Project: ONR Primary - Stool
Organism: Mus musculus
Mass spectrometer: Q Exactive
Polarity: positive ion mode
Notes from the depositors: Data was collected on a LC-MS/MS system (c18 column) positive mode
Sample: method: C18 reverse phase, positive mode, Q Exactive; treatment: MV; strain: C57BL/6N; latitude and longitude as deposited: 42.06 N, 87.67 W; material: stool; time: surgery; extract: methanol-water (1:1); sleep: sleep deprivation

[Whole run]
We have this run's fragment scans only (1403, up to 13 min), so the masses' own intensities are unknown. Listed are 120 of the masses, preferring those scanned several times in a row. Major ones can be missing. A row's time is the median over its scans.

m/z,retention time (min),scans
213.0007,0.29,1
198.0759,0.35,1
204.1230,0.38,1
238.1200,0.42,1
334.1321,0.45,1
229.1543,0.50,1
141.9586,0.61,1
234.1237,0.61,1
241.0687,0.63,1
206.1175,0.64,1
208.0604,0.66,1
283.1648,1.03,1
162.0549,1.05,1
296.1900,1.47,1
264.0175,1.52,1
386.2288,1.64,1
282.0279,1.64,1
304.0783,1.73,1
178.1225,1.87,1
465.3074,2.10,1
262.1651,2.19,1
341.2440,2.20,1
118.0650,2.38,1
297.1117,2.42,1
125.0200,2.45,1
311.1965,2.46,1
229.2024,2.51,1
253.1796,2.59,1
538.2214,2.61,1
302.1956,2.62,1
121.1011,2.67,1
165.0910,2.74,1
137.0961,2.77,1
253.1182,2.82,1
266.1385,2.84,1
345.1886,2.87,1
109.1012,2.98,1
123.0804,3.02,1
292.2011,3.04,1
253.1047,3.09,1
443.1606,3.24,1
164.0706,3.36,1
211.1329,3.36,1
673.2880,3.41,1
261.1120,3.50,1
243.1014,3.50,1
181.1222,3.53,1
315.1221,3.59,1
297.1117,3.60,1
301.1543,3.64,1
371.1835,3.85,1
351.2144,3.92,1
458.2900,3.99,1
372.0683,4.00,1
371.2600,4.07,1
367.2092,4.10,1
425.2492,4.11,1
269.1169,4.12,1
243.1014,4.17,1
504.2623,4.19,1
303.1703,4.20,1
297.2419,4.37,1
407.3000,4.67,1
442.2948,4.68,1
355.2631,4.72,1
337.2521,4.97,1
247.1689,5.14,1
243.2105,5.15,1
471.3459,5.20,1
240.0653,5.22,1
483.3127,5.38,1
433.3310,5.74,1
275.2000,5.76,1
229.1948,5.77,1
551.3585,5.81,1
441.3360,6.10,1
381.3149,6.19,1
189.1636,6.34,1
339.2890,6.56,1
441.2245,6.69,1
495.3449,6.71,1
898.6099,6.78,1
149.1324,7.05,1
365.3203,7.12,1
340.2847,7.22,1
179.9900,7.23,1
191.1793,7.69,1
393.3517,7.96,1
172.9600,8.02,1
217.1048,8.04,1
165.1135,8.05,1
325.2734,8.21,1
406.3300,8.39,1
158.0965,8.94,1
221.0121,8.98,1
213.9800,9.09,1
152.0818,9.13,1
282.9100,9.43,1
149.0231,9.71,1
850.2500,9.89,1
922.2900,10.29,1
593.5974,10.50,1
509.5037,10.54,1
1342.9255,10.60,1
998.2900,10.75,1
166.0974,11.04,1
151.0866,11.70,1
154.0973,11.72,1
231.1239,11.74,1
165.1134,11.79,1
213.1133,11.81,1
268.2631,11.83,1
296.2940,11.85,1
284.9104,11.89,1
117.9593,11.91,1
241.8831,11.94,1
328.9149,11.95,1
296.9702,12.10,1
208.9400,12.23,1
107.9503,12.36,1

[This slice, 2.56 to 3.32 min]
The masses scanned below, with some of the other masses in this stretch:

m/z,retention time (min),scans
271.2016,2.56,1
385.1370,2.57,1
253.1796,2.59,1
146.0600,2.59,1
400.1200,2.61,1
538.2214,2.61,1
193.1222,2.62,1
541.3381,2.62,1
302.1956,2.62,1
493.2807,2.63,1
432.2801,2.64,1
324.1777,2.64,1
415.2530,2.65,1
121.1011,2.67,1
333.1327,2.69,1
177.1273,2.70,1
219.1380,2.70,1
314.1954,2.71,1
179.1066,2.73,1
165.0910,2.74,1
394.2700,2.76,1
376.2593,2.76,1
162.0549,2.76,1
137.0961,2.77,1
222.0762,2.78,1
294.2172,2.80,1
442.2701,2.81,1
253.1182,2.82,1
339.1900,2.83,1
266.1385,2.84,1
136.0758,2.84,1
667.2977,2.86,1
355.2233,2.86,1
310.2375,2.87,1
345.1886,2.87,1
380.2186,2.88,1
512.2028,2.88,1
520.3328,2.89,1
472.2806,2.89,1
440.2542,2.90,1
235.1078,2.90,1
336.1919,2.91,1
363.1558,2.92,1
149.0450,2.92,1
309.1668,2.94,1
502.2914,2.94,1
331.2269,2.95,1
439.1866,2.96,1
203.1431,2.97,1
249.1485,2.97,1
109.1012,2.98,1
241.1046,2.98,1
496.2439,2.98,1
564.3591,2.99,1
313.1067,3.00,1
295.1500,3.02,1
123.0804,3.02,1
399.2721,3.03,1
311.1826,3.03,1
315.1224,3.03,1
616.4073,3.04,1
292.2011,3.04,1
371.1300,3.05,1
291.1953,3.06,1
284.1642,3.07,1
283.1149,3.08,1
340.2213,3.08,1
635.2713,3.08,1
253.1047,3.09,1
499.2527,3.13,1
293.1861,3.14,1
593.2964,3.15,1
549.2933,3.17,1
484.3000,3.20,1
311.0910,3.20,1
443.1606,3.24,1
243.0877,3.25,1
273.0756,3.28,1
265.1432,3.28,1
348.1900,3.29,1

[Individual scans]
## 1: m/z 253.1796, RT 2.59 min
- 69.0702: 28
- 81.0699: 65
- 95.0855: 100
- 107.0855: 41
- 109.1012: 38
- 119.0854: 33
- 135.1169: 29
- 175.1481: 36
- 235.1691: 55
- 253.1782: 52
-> Formula C15H24O3, ion [M+H]+. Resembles 7-methylidene-10-oxo-4-propan-2-ylundec-5-enoic acid (C=C(C=CC(CCC(=O)O)C(C)C)CCC(C)=O) but not peak for peak; possibly an isomer. Alternative with the same formula: Walleminone (C=C1CC(O)C(O)C(C)C(=O)CC2C1CC2(C)C). Compound class: Lipids and lipid-like molecules / Fatty Acyls.
Annotated peaks: 69.0702 C5H9+; 81.0699 C6H9+; 95.0855 C7H11+; 107.0855 C8H11+; 109.1012 C8H13+; 119.0854 C9H11+; 135.1169 C10H15+; 175.1481 C13H19+ (loss of C2H6O3); 235.1691 C15H23O2+ (loss of H2O); 253.1782 precursor

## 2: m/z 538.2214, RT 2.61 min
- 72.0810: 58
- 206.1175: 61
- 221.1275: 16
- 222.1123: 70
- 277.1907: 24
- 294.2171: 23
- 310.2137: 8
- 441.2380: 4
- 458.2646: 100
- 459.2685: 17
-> C25H36N3O8S+; most likely C25H35N3O8S as [M+H]+. No structure assigned. Estimated probability 0.93.
Annotated peaks: 72.0810 C4H10N+; 206.1175 C12H16NO2+; 221.1275 C12H17N2O2+; 222.1123 C12H16NO3+; 277.1907 C16H25N2O2+; 294.2171 C16H28N3O2+; 441.2380 C25H33N2O5+ (loss of H3NO3S); 458.2646 C25H36N3O5+ (loss of SO3)

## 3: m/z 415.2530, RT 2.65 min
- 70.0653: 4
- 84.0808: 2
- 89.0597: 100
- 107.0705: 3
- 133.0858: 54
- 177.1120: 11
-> [M+H]+ of C18H38O10: Nonaethylene glycol, OCCOCCOCCOCCOCCOCCOCCOCCOCCO. Estimated probability 0.92. Class: Organooxygen compounds.
Annotated peaks: 89.0597 C4H9O2+ (*CCOCCO); 133.0858 C6H13O3+ (*CCOCCOCCO); 177.1120 C8H17O4+ (*CCOCCOCCOCCO)
Chance of each structure for C18H38O10 [M+H]+: Nonaethylene glycol, OCCOCCOCCOCCOCCOCCOCCOCCOCCO: 92%; none of these: 8%

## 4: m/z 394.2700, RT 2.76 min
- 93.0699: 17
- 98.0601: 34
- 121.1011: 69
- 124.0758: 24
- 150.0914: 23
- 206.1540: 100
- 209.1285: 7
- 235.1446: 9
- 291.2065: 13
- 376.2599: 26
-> Tentative composition C21H36N3O4+. Estimated probability 0.80.
Annotated peaks: 93.0699 C7H9+; 98.0601 C5H8NO+; 121.1011 C9H13+; 124.0758 C7H10NO+; 150.0914 C9H12NO+; 206.1540 C13H20NO+; 209.1285 C11H17N2O2+; 235.1446 C13H19N2O2+; 291.2065 C17H27N2O2+; 376.2599 C21H34N3O3+ (loss of H2O)

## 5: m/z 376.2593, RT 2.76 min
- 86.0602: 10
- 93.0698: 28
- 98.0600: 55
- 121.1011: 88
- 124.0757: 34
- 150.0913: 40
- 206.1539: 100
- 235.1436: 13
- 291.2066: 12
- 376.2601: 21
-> Tentative composition C21H34N3O3+. This ion alone may not settle the call. Estimated probability 0.78.
Annotated peaks: 86.0602 C4H8NO+; 93.0698 C7H9+; 98.0600 C5H8NO+; 121.1011 C9H13+; 124.0757 C7H10NO+; 150.0913 C9H12NO+; 206.1539 C13H20NO+; 235.1436 C13H19N2O2+; 291.2066 C17H27N2O2+ (loss of C4H7NO); 376.2601 precursor

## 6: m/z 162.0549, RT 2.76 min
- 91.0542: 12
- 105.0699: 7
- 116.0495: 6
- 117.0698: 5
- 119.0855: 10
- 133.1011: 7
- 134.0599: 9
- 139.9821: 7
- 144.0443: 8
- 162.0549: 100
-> C9H8NO2+; most likely C9H7NO2 as [M+H]+. No structure assigned.

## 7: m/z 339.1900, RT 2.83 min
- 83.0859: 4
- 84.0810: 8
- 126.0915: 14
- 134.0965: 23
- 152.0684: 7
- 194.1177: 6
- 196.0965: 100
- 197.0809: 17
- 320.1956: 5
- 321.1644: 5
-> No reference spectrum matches. Formula candidates: C17H27N2O5+ 0.32. Small ions: 134.0965 C9H12N+, 126.0915 C7H12NO+, 84.0810 C5H10N+.

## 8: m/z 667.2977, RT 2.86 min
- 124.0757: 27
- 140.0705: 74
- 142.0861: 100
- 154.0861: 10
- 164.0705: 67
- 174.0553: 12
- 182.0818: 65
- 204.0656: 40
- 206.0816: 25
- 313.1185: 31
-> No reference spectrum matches. Formula candidates: C37H44N2NaO8+ 0.17. Small ions: 154.0861 C8H12NO2+, 142.0861 C7H12NO2+, 140.0705 C7H10NO2+, 124.0757 C7H10NO+.

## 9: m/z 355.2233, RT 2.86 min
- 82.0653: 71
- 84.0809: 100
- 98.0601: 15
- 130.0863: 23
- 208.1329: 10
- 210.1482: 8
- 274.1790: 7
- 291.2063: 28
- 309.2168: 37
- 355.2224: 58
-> Tentative composition C18H31N2O5+. This ion alone may not settle the call. Estimated probability 0.51.
Annotated peaks: 82.0653 C5H8N+; 84.0809 C5H10N+; 98.0601 C5H8NO+; 130.0863 C6H12NO2+; 208.1329 C12H18NO2+; 210.1482 C12H20NO2+; 274.1790 C17H24NO2+; 291.2063 C17H27N2O2+ (loss of CH2O2 + H2O); 309.2168 C17H29N2O3+ (loss of CH2O2); 355.2224 precursor

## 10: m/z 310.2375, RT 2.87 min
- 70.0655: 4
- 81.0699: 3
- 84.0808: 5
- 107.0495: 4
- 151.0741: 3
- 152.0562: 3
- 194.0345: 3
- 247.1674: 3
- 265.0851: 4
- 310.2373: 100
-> Tentative composition C18H32NO3+. Estimated probability 0.82.
Annotated peaks: 70.0655 C4H8N+; 81.0699 C6H9+; 84.0808 C5H10N+; 107.0495 C7H7O+; 310.2373 precursor

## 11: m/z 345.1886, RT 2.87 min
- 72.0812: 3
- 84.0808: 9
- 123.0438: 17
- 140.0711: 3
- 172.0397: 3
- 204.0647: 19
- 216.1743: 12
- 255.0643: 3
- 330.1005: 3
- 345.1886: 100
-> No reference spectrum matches. No confident formula. Small ions: 140.0711 C7H10NO2+, 123.0438 C7H7O2+, 84.0808 C5H10N+, 72.0812 C4H10N+. Possible markers: 84.0808 (lysine or pipecolate immonium).

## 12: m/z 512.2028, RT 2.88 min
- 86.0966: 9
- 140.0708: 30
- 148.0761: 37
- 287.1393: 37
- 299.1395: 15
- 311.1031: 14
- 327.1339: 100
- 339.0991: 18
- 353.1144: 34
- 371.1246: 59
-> Tentative composition C26H30N3O8+. Estimated probability 0.75.
Annotated peaks: 86.0966 C5H12N+; 140.0708 C7H10NO2+; 148.0761 C9H10NO+; 287.1393 C16H19N2O3+; 299.1395 C17H19N2O3+; 311.1031 C17H15N2O4+; 327.1339 C18H19N2O4+; 353.1144 C19H17N2O5+; 371.1246 C19H19N2O6+

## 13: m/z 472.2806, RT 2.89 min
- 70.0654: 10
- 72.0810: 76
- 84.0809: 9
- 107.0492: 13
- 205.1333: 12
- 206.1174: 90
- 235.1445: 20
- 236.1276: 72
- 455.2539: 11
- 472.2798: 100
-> C26H38N3O5+; most likely C26H37N3O5 as [M+H]+. No structure assigned. Estimated probability 0.92. Class: Phenols.
Annotated peaks: 70.0654 C4H8N+; 72.0810 C4H10N+; 84.0809 C5H10N+; 107.0492 C7H7O+; 205.1333 C12H17N2O+; 206.1174 C12H16NO2+; 235.1445 C13H19N2O2+; 236.1276 C13H18NO3+; 455.2539 C26H35N2O5+ (loss of NH3); 472.2798 precursor
Chance of each structure for C26H37N3O5 [M+H]+: COc1cc(CCC(=O)NCCCN(CCCCN)C(=O)CCc2ccc(O)cc2)ccc1O (in silico): 12%; COc1cc(CCC(=O)N(CCCCN)CCCNC(=O)CCc2ccc(O)cc2)ccc1O (in silico): 5%; none of these: 83%

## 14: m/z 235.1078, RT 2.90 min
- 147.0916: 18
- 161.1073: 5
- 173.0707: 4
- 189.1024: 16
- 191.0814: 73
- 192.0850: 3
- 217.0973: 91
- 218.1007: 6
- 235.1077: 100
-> Tentatively 4-(2-hydroxyethyl)-6,7-dimethyl-1H-quinoxaline-2,3-dione, Cc1cc2[nH]c(=O)c(=O)n(CCO)c2cc1C (C12H14N2O3, [M+H]+). Estimated probability 0.56.
Annotated peaks: 147.0916 C9H11N2+ (loss of C3H4O3); 161.1073 C10H13N2+ (loss of C2H2O3); 173.0707 C10H9N2O+ (loss of C2H6O2); 189.1024 C11H13N2O+ (loss of CH2O2); 191.0814 C10H11N2O2+ (loss of C2H4O); 217.0973 C12H13N2O2+ (loss of H2O); 235.1077 precursor
Chance of each structure for C12H14N2O3 [M+H]+: 4-(2-hydroxyethyl)-6,7-dimethyl-1H-quinoxaline-2,3-dione, Cc1cc2[nH]c(=O)c(=O)n(CCO)c2cc1C: 56%; none of these: 44%

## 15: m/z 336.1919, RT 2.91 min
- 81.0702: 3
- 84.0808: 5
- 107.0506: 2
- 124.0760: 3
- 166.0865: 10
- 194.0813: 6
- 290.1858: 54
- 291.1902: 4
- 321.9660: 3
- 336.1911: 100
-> C17H26N3O4+ fits the precursor's mass; [M+H]+ of C17H25N3O4. Structure not assigned.
Annotated peaks: 81.0702 C6H9+; 84.0808 C5H10N+; 124.0760 C7H10NO+; 166.0865 C9H12NO2+; 194.0813 C10H12NO3+; 290.1858 C16H24N3O2+ (loss of CH2O2); 336.1911 precursor

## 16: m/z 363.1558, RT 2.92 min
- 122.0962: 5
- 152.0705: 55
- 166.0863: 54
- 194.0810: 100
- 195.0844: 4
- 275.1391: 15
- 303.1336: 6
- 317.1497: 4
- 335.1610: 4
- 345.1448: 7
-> Tentative composition C18H23N2O6+. Estimated probability 0.50.
Annotated peaks: 122.0962 C8H12N+; 152.0705 C8H10NO2+; 166.0863 C9H12NO2+; 194.0810 C10H12NO3+; 275.1391 C15H19N2O3+ (loss of C3H4O3); 303.1336 C16H19N2O4+ (loss of C2H4O2); 317.1497 C17H21N2O4+ (loss of CH2O2); 335.1610 C17H23N2O5+ (loss of CO); 345.1448 C18H21N2O5+ (loss of H2O)

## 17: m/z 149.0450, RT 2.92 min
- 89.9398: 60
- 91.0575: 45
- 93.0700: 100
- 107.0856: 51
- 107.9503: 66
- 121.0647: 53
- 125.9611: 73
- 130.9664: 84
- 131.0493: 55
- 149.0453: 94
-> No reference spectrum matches. No confident formula.

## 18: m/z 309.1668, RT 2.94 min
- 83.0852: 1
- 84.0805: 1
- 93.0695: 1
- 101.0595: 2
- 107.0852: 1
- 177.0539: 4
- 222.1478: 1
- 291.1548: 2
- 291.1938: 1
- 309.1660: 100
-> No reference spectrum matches. No confident formula. Small ions: 107.0852 C8H11+, 101.0595 C5H9O2+, 93.0695 C7H9+, 84.0805 C5H10N+, 83.0852 C6H11+. Possible markers: 84.0805 (lysine or pipecolate immonium).

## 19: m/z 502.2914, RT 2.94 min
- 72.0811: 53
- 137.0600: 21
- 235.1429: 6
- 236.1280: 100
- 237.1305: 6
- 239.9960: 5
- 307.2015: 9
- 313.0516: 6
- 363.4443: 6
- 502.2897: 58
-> C27H40N3O6+; most likely C27H39N3O6 as [M+H]+. No structure assigned. Estimated probability 0.95.
Annotated peaks: 72.0811 C4H10N+; 137.0600 C8H9O2+; 236.1280 C13H18NO3+; 307.2015 C17H27N2O3+; 502.2897 precursor
Chance of each structure for C27H39N3O6 [M+H]+: COc1cc(CCC(=O)NCCCCNCCCNC(=O)CCc2ccc(O)c(OC)c2)ccc1O (in silico): 16%; COc1ccc(CCC(=O)NCCCCNCCCNC(=O)CCc2ccc(OC)c(O)c2)cc1O (in silico): 3%; none of these: 81%

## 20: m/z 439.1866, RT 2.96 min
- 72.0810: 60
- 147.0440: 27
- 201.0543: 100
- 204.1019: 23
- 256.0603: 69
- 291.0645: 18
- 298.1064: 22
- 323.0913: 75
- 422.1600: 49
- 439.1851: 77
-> C24H27N2O6+; most likely C24H26N2O6 as [M+H]+. No structure assigned. Estimated probability 0.86.
Annotated peaks: 72.0810 C4H10N+; 147.0440 C9H7O2+; 201.0543 C12H9O3+; 204.1019 C12H14NO2+; 256.0603 C14H10NO4+; 291.0645 C18H11O4+; 298.1064 C17H16NO4+; 323.0913 C19H15O5+; 422.1600 C24H24NO6+ (loss of NH3); 439.1851 precursor

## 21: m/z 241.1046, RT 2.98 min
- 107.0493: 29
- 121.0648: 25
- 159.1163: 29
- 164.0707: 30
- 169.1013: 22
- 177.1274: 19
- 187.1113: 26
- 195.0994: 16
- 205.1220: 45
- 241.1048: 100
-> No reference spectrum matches. No confident formula. Losses from the precursor: CH2O2 to 195.0994. Small ions: 169.1013 C13H13+.

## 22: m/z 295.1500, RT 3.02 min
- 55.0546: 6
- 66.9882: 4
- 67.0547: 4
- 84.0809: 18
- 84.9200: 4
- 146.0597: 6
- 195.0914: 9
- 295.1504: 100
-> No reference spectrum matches. No confident formula. Small ions: 84.0809 C5H10N+, 67.0547 C5H7+, 55.0546 C4H7+. Possible markers: 84.0809 (lysine or pipecolate immonium).

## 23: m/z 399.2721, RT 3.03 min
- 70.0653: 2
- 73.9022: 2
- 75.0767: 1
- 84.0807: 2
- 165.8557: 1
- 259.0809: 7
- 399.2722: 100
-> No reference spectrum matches. No confident formula. Small ions: 84.0807 C5H10N+, 70.0653 C4H8N+. Possible markers: 84.0807 (lysine or pipecolate immonium), 70.0653 (proline immonium).

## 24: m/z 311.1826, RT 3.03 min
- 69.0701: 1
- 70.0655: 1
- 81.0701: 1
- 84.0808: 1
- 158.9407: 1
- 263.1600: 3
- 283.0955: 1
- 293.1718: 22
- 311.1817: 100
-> Tentative composition C15H28NaO5+. Estimated probability 0.78.
Annotated peaks: 81.0701 C6H9+; 293.1718 C15H26NaO4+ (loss of H2O); 311.1817 precursor

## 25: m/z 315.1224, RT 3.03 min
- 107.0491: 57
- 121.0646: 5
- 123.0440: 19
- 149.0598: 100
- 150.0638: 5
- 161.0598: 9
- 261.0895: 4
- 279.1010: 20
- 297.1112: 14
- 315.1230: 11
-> C18H19O5+; most likely C18H18O5 as [M+H]+. No structure assigned. Estimated probability 0.98.
Annotated peaks: 107.0491 C7H7O+; 121.0646 C8H9O+; 123.0440 C7H7O2+; 149.0598 C9H9O2+; 161.0598 C10H9O2+; 279.1010 C18H15O3+ (loss of 2 H2O); 297.1112 C18H17O4+ (loss of H2O); 315.1230 precursor
Chance of each structure for C18H18O5 [M+H]+: 4-Hydroxyenterolactone, O=C1OCC(Cc2cccc(O)c2)C1Cc1ccc(O)c(O)c1: 23%; 4'-Hydroxyenterolactone, O=C1OCC(Cc2ccc(O)c(O)c2)C1Cc1cccc(O)c1: 20%; 5-Hydroxyenterolactone, O=C1OCC(Cc2cccc(O)c2)C1Cc1cc(O)cc(O)c1: 6%; 2'-Hydroxyenterolactone, O=C1OCC(Cc2cccc(O)c2O)C1Cc1cccc(O)c1: 5%; none of these: 46%

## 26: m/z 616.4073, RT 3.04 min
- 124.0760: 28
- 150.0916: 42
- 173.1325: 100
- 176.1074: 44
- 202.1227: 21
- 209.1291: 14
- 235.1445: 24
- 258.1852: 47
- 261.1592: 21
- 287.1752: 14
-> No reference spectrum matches. No confident formula. Small ions: 173.1325 C13H17+, 150.0916 C9H12NO+, 124.0760 C7H10NO+.

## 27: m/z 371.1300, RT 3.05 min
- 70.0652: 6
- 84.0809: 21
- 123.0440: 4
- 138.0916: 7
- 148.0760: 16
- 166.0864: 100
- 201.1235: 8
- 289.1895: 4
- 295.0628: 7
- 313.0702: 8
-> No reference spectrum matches. Formula candidates: C12H23N2O11+ 0.21. Small ions: 138.0916 C8H12NO+, 84.0809 C5H10N+, 70.0652 C4H8N+. Possible markers: 84.0809 (lysine or pipecolate immonium).

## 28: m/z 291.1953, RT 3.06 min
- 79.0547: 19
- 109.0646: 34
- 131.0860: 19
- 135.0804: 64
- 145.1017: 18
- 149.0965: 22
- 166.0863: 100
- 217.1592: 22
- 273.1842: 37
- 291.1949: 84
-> Ion formula C18H27O3+; adduct and structure open. Estimated probability 1.00.
Annotated peaks: 79.0547 C6H7+; 109.0646 C7H9O+; 131.0860 C10H11+; 135.0804 C9H11O+; 145.1017 C11H13+; 149.0965 C10H13O+; 217.1592 C15H21O+ (loss of C3H6O2); 273.1842 C18H25O2+ (loss of H2O); 291.1949 precursor

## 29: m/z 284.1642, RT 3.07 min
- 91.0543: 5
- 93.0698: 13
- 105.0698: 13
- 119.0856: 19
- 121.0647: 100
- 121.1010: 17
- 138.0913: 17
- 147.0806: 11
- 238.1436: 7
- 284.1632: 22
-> Tentatively the lipid FA 10:4 amide of tyramine (C18H21NO2, [M+H]+). Estimated probability 0.51.
Annotated peaks: 91.0543 C7H7+; 93.0698 C7H9+; 105.0698 C8H9+; 119.0856 C9H11+; 121.0647 C8H9O+; 121.1010 C9H13+; 138.0913 C8H12NO+; 147.0806 C10H11O+; 284.1632 precursor

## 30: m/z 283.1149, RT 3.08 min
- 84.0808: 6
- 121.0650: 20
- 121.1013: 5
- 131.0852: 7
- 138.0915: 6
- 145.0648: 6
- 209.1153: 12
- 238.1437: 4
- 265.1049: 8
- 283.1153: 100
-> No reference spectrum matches. No confident formula. Losses from the precursor: H2O to 265.1049, C2H2O3 to 209.1153. Small ions: 138.0915 C8H12NO+, 131.0852 C10H11+, 121.1013 C9H13+, 121.0650 C8H9O+, 84.0808 C5H10N+. Possible markers: 84.0808 (lysine or pipecolate immonium).

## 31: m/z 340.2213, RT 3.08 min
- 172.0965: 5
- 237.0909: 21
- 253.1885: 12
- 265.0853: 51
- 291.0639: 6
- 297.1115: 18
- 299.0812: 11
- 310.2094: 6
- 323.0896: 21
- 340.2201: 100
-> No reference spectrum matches. No confident formula.

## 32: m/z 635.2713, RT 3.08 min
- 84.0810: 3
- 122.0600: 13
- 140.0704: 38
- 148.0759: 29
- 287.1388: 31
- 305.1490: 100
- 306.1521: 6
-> Tentative composition C31H41N2O12+. The selected precursor is its M+2 isotope peak. Estimated probability 0.72.

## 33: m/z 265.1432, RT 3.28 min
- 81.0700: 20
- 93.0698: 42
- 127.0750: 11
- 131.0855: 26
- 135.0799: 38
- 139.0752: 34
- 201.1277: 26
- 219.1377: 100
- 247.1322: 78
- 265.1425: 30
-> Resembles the [M+H]+ spectrum of a known compound (CC(C(=O)O)=C1CCC2(C)CCC(O)C(C)C2C1=O, m/z 267.1591); the precursor differs by -H2. So [M+H]+ of C15H20O4. Treat the relationship as a lead only.
Annotated peaks: 81.0700 C6H9+; 93.0698 C7H9+; 131.0855 C10H11+; 135.0799 C9H11O+; 201.1277 C14H17O+ (loss of CH2O2 + H2O); 219.1377 C14H19O2+ (loss of CH2O2); 247.1322 C15H19O3+ (loss of H2O); 265.1425 precursor

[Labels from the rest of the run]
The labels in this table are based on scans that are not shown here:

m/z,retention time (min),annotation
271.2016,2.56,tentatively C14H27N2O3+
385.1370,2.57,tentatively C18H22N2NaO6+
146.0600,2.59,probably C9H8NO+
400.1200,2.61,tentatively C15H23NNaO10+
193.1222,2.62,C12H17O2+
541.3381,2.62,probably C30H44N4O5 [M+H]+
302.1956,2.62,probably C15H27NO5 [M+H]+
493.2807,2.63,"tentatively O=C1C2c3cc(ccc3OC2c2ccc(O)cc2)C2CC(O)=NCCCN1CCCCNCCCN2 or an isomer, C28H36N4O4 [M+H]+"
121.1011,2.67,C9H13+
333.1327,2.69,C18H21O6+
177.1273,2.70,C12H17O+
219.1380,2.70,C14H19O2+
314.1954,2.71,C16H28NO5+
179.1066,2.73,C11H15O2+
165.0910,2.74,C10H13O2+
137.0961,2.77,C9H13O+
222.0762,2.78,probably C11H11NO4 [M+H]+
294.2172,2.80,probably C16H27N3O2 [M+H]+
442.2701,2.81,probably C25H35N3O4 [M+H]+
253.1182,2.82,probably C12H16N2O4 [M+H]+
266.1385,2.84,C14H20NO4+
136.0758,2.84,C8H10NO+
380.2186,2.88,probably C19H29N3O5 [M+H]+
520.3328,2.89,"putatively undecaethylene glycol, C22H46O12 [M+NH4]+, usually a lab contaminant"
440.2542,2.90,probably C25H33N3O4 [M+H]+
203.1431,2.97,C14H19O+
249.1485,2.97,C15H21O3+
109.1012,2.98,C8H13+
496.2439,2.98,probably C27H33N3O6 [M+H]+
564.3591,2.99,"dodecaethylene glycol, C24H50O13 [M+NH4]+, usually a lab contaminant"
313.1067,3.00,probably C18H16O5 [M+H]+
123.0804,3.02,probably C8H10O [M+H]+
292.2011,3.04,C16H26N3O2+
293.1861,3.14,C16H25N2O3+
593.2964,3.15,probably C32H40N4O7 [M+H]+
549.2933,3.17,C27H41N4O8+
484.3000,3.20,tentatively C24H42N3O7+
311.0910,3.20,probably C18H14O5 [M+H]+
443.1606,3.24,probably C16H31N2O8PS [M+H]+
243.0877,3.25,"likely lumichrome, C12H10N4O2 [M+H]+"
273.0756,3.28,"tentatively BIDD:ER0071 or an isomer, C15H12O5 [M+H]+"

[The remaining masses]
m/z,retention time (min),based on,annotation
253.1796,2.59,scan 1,"tentatively 7-methylidene-10-oxo-4-propan-2-ylundec-5-enoic acid or an isomer, C15H24O3 [M+H]+"
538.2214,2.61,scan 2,probably C25H35N3O8S [M+H]+
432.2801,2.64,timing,"probably [M+NH4]+ of the molecule that gives 415.2530 (Nonaethylene glycol), usually a lab contaminant"
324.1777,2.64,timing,probably [M+Na]+ of the molecule that gives 302.1956 (C15H27NO5)
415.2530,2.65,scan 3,"Nonaethylene glycol, C18H38O10 [M+H]+, usually a lab contaminant"
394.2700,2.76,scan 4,tentatively C21H36N3O4+
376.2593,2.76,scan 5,tentatively C21H34N3O3+
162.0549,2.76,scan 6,probably C9H7NO2 [M+H]+
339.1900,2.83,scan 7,unknown
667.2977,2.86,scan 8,unknown
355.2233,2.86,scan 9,tentatively C18H31N2O5+
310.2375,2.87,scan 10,tentatively C18H32NO3+
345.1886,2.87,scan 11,unknown
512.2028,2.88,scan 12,tentatively C26H30N3O8+
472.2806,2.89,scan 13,probably C26H37N3O5 [M+H]+
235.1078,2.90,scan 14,"tentatively 4-(2-hydroxyethyl)-6,7-dimethyl-1H-quinoxaline-2,3-dione, C12H14N2O3 [M+H]+"
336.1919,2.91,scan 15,probably C17H25N3O4 [M+H]+
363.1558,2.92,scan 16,tentatively C18H23N2O6+
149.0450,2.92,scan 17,unknown
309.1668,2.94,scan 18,unknown
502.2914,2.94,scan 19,probably C27H39N3O6 [M+H]+
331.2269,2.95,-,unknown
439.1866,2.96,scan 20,probably C24H26N2O6 [M+H]+
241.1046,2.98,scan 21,unknown
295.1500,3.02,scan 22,unknown
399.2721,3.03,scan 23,unknown
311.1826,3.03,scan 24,tentatively C15H28NaO5+
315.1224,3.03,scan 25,probably C18H18O5 [M+H]+
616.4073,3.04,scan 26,unknown
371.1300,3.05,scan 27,unknown
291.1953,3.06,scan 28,C18H27O3+
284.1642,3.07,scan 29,"tentatively FA 10:4 amide of tyramine, C18H21NO2 [M+H]+"
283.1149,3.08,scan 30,unknown
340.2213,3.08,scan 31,unknown
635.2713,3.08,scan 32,perhaps an isotope peak of C31H41N2O12+
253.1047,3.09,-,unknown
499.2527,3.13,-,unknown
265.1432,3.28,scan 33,probably C15H20O4 [M+H]+
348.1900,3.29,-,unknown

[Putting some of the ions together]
- At 2.62 min, 2 masses probably come from one molecule, C15H27NO5: 302.1956 [M+H]+ and 324.1777 [M+Na]+.
- At 2.65 min, 2 masses probably come from one molecule, Nonaethylene glycol (C18H38O10), usually a lab contaminant: 415.2530 [M+H]+ and 432.2801 [M+NH4]+.